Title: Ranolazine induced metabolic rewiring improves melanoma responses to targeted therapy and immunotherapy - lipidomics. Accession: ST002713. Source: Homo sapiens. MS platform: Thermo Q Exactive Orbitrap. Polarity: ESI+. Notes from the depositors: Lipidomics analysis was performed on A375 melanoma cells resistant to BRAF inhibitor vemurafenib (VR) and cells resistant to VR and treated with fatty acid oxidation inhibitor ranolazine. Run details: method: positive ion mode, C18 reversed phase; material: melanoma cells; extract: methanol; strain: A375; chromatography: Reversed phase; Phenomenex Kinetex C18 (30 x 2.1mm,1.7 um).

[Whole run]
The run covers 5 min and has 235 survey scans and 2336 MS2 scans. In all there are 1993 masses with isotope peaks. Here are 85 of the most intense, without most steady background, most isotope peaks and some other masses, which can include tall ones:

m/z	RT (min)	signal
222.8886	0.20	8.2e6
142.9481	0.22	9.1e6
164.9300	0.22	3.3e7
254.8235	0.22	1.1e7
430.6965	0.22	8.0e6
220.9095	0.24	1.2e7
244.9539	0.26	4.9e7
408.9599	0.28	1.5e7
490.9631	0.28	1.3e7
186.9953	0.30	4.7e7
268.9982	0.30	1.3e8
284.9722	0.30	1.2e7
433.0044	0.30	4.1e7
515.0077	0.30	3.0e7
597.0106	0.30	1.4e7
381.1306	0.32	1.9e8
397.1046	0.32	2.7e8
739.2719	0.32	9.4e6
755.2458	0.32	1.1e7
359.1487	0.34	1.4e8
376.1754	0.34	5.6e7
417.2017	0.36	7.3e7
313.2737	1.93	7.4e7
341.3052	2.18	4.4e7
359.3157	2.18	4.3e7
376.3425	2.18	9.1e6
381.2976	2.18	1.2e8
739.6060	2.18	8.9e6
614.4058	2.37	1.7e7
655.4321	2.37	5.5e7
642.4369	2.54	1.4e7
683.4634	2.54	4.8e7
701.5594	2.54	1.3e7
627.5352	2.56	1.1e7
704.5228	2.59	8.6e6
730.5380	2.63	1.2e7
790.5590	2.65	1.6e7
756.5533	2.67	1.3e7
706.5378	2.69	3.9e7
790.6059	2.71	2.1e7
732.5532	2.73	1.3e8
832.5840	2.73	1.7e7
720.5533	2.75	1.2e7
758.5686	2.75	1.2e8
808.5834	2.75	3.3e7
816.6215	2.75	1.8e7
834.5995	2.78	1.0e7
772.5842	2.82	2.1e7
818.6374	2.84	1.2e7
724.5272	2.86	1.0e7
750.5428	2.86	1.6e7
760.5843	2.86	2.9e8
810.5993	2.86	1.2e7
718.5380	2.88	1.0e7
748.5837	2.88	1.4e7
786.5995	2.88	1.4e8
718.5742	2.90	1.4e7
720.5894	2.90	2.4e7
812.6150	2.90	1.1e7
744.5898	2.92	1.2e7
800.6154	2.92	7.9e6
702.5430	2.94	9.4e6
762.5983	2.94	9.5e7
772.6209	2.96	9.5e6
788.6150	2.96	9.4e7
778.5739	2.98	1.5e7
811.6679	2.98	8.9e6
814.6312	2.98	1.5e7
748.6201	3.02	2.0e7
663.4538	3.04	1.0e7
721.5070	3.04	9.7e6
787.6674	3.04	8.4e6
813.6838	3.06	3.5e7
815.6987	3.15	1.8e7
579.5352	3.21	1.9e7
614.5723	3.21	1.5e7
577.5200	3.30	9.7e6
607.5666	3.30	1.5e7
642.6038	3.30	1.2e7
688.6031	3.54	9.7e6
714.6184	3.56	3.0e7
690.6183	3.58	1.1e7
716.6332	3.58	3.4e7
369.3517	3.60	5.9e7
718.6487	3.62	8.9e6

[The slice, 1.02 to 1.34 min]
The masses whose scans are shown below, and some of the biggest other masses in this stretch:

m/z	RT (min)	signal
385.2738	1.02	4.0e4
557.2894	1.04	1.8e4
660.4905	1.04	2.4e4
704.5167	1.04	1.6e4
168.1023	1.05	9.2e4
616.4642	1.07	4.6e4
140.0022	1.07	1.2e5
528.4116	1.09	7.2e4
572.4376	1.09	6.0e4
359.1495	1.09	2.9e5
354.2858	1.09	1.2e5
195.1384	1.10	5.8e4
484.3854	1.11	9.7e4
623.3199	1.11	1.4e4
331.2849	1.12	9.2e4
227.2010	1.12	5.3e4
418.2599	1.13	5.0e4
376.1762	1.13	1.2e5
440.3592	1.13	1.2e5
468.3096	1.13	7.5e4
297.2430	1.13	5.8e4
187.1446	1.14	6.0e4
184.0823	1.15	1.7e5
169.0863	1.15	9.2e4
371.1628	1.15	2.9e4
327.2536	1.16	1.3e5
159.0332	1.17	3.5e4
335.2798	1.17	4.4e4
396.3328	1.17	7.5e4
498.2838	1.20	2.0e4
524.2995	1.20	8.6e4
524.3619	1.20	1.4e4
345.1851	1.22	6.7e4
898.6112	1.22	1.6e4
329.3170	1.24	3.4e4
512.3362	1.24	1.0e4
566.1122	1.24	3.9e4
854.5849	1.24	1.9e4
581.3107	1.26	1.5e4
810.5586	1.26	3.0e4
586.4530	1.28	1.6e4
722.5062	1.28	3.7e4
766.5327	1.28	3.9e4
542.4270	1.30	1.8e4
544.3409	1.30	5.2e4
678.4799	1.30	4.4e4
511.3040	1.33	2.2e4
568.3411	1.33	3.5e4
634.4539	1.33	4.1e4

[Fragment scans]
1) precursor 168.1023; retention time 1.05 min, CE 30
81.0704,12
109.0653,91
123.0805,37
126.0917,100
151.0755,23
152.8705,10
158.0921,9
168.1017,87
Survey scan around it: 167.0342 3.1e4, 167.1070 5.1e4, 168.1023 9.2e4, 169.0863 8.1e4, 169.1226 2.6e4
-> Ion C9H14NO2+, likely [M+H]+ of C9H13NO2; structure open. Estimated probability 0.75.
Peak formulas, by exact mass: 81.0704 C6H9+ loss of C3H5NO2 | 109.0653 C7H9O+ loss of C2H5NO | 123.0805 C8H11O+ loss of CH3NO | 126.0917 C7H12NO+ loss of C2H2O | 151.0755 C9H11O2+ loss of NH3 | 168.1017 precursor
Candidates, with the chance of each: Azaspirodecanedione, O=C1CC2(CCCC2)CC(=O)N1 as [M+H]+ (0.48) | p-Tolyl acetate, CC(=O)Oc1ccc(C)cc1 as [M+NH4]+ (0.12) | o-Tolyl acetate, CC(=O)Oc1ccccc1C as [M+NH4]+ (0.04) | other (0.36)

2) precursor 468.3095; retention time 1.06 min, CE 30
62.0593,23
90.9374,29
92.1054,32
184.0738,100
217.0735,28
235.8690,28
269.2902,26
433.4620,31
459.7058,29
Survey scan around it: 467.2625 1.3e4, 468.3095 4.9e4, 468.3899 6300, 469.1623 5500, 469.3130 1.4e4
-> Ion formula probably C22H47NO7P+.

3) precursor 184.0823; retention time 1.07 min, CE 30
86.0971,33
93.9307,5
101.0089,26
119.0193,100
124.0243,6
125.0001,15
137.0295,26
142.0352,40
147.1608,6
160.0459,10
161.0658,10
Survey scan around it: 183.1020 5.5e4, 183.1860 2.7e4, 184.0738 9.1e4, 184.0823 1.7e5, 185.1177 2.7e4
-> Neutral losses: C3H6 to 142.0352.

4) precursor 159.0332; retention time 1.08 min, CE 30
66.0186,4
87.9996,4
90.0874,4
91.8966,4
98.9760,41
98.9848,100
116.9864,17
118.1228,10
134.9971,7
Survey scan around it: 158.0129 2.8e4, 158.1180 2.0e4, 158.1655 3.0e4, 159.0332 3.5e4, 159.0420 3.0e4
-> Reads as inorganic or metal-containing ion. Estimated probability 0.80. The spectrum may be mixed.

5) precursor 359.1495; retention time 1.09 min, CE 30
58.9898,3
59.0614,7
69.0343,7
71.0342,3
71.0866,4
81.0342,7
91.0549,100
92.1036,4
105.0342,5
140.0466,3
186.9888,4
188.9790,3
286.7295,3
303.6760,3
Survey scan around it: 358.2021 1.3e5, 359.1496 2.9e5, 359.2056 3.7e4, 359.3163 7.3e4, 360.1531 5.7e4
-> Ion C20H23O6+, likely [M+H]+ of C20H22O6; structure open. Estimated probability 0.85.
Peak formulas, by exact mass: 69.0343 C4H5O+ | 71.0866 C5H11+ | 81.0342 C5H5O+ | 91.0549 C7H7+ | 105.0342 C7H5O+

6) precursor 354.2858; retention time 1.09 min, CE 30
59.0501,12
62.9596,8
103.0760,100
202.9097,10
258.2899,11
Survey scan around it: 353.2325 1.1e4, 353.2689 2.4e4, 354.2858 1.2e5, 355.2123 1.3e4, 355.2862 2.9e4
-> Ion formula probably C17H40NO6+. Estimated probability 0.69. Likely class: Organooxygen compounds. This scan alone may not settle the call.
Peak formulas, by exact mass: 59.0501 C3H7O+ | 103.0760 C5H11O2+
Candidates for C17H36O6 [M+NH4]+, with the chance of each: CCCCCCOCCOCCOCCOCCOCCOC (0.14) | other (0.86)

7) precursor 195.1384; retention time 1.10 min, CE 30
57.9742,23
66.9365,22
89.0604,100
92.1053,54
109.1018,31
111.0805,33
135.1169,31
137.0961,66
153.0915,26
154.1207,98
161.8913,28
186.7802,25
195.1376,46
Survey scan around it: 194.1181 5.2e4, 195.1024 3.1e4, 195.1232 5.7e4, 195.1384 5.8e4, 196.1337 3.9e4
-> Ion C12H19O2+, likely [M+H]+ of C12H18O2; structure open. Estimated probability 0.82. The spectrum may be mixed.
Peak formulas, by exact mass: 109.1018 C8H13+ loss of C4H6O2 | 111.0805 C7H11O+ loss of C5H8O | 135.1169 C10H15+ loss of C2H4O2 | 137.0961 C9H13O+ loss of C3H6O | 153.0915 C9H13O2+ loss of C3H6 | 195.1376 precursor
Candidates for C12H18O2 [M+H]+, with the chance of each: C=C(C)C1CC=C(C)C(OC(C)=O)C1 (0.22) | other (0.78)

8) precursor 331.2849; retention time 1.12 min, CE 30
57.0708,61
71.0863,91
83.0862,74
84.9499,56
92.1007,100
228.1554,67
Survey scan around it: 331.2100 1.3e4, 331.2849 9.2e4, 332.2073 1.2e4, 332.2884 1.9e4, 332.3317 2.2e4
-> Ion formula probably C19H39O4+. Estimated probability 0.75.
Peak formulas, by exact mass: 57.0708 C4H9+ | 71.0863 C5H11+ | 83.0862 C6H11+

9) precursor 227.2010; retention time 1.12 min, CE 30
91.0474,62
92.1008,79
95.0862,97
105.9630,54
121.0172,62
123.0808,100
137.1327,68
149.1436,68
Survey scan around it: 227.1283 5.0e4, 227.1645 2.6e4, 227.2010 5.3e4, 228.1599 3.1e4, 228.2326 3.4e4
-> Ion formula probably C14H27O2+. Much of the strong signal is not assigned to this ion. The spectrum may be mixed.

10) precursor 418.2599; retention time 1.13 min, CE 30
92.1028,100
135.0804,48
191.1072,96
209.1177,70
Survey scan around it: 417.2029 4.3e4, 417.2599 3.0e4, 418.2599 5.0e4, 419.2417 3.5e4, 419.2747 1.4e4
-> Ion C24H36NO5+, likely [M+NH4]+ of C24H32O5; structure open. Estimated probability 0.85. Likely class: Benzene and substituted derivatives. The spectrum may be mixed.
Peak formulas, by exact mass: 135.0804 C9H11O+ | 191.1072 C12H15O2+ | 209.1177 C12H17O3+

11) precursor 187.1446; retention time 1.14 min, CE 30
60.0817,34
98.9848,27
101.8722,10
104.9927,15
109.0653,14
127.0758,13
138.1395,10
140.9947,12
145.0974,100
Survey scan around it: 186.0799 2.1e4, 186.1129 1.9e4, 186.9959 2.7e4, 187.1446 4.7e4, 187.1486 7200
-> Ion formula probably C9H19N2O2+. This scan alone may not settle the call. Estimated probability 0.80. The spectrum may be mixed.
Peak formulas, by exact mass: 60.0817 C3H10N+ | 109.0653 C7H9O+ | 127.0758 C7H11O2+ loss of C2H8N2 | 145.0974 C6H13N2O2+ loss of C3H6

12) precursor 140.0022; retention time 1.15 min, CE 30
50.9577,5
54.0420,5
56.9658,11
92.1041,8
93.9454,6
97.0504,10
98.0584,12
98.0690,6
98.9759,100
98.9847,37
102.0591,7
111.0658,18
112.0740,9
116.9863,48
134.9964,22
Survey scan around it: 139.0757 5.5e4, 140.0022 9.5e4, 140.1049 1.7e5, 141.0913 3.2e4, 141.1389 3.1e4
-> Reads as inorganic or metal-containing ion. This scan alone may not settle the call. Estimated probability 0.78. The spectrum may be mixed.

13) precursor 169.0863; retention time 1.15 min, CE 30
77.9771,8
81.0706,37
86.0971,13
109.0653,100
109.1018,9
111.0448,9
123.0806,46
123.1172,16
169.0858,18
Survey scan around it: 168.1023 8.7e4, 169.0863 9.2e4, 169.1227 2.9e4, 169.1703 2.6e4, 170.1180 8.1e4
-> Neutral losses: CH2O2 to 123.0806, C2H4O2 to 109.0653. Fragments with one fitting formula: 111.0448 C6H7O2+, 109.1018 C8H13+, 109.0653 C7H9O+, 81.0706 C6H9+. The spectrum may be mixed.

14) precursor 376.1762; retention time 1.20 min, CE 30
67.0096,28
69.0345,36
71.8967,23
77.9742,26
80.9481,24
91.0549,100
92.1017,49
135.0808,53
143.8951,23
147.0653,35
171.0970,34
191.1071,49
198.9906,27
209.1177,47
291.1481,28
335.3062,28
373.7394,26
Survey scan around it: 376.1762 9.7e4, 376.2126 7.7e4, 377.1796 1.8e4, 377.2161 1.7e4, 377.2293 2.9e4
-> Ion formula probably C20H26NO6+. Another ion of the same compound would help confirm this. Estimated probability 0.88. The spectrum may be mixed.
Peak formulas, by exact mass: 69.0345 C4H5O+ | 91.0549 C7H7+ | 135.0808 C9H11O+ | 147.0653 C6H11O4+ | 191.1071 C12H15O2+ | 209.1177 C12H17O3+ | 291.1481 C16H21NO4+•

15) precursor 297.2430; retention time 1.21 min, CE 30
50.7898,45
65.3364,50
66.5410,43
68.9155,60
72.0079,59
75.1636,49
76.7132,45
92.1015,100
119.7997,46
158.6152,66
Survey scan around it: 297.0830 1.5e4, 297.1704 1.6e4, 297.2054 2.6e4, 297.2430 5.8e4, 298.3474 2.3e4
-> Ion formula C18H33O3+; adduct and structure open. This scan alone may not settle the call. Much of the strong signal is not assigned to this ion. The spectrum may be mixed.

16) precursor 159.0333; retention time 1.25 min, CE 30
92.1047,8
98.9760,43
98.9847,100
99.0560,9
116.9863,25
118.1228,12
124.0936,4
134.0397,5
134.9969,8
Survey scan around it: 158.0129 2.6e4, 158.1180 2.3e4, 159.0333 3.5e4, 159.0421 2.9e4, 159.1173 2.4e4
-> Reads as inorganic or metal-containing ion. Estimated probability 0.80. The spectrum may be mixed.

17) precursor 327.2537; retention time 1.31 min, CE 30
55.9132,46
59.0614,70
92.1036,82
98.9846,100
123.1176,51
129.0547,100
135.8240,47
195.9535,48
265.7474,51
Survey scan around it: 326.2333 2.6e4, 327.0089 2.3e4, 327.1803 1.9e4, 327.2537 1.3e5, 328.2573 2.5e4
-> Ion formula probably C19H35O4+. Much of the strong signal is not assigned to this ion.

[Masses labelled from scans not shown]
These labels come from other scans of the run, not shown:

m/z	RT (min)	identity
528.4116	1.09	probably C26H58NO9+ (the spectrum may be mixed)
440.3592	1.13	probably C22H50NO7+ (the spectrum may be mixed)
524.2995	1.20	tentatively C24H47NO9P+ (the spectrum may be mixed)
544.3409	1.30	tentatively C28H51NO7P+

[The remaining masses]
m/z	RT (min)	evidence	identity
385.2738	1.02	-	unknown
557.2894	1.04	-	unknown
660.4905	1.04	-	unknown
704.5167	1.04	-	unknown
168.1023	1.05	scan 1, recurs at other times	probably C9H13NO2 [M+H]+ (perhaps background, or a peak's tail)
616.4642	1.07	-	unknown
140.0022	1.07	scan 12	probably an inorganic or metal-containing ion
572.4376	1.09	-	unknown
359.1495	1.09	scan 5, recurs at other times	probably C20H22O6 [M+H]+ (perhaps background, or a peak's tail)
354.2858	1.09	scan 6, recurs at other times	tentatively C17H40NO6+ (perhaps background, or a peak's tail)
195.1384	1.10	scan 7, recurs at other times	probably C12H18O2 [M+H]+ (the spectrum may be mixed) (perhaps background, or a peak's tail)
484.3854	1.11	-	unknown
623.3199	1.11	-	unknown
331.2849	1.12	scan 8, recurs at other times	tentatively C19H39O4+ (perhaps background, or a peak's tail)
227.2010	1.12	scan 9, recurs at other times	tentatively C14H27O2+ (the spectrum may be mixed) (perhaps background, or a peak's tail)
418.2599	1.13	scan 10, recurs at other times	probably C24H32O5 [M+NH4]+ (the spectrum may be mixed) (perhaps background, or a peak's tail)
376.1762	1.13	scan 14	tentatively C20H26NO6+ (the spectrum may be mixed)
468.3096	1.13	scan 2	tentatively C22H47NO7P+
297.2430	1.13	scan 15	probably C18H33O3+ (the spectrum may be mixed)
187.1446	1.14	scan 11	tentatively C9H19N2O2+ (the spectrum may be mixed)
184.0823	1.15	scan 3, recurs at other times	unknown (perhaps background, or a peak's tail)
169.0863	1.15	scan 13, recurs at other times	unknown (perhaps background, or a peak's tail)
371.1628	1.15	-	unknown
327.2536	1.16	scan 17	tentatively C19H35O4+ (the spectrum may be mixed)
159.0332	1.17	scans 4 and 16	probably an inorganic or metal-containing ion
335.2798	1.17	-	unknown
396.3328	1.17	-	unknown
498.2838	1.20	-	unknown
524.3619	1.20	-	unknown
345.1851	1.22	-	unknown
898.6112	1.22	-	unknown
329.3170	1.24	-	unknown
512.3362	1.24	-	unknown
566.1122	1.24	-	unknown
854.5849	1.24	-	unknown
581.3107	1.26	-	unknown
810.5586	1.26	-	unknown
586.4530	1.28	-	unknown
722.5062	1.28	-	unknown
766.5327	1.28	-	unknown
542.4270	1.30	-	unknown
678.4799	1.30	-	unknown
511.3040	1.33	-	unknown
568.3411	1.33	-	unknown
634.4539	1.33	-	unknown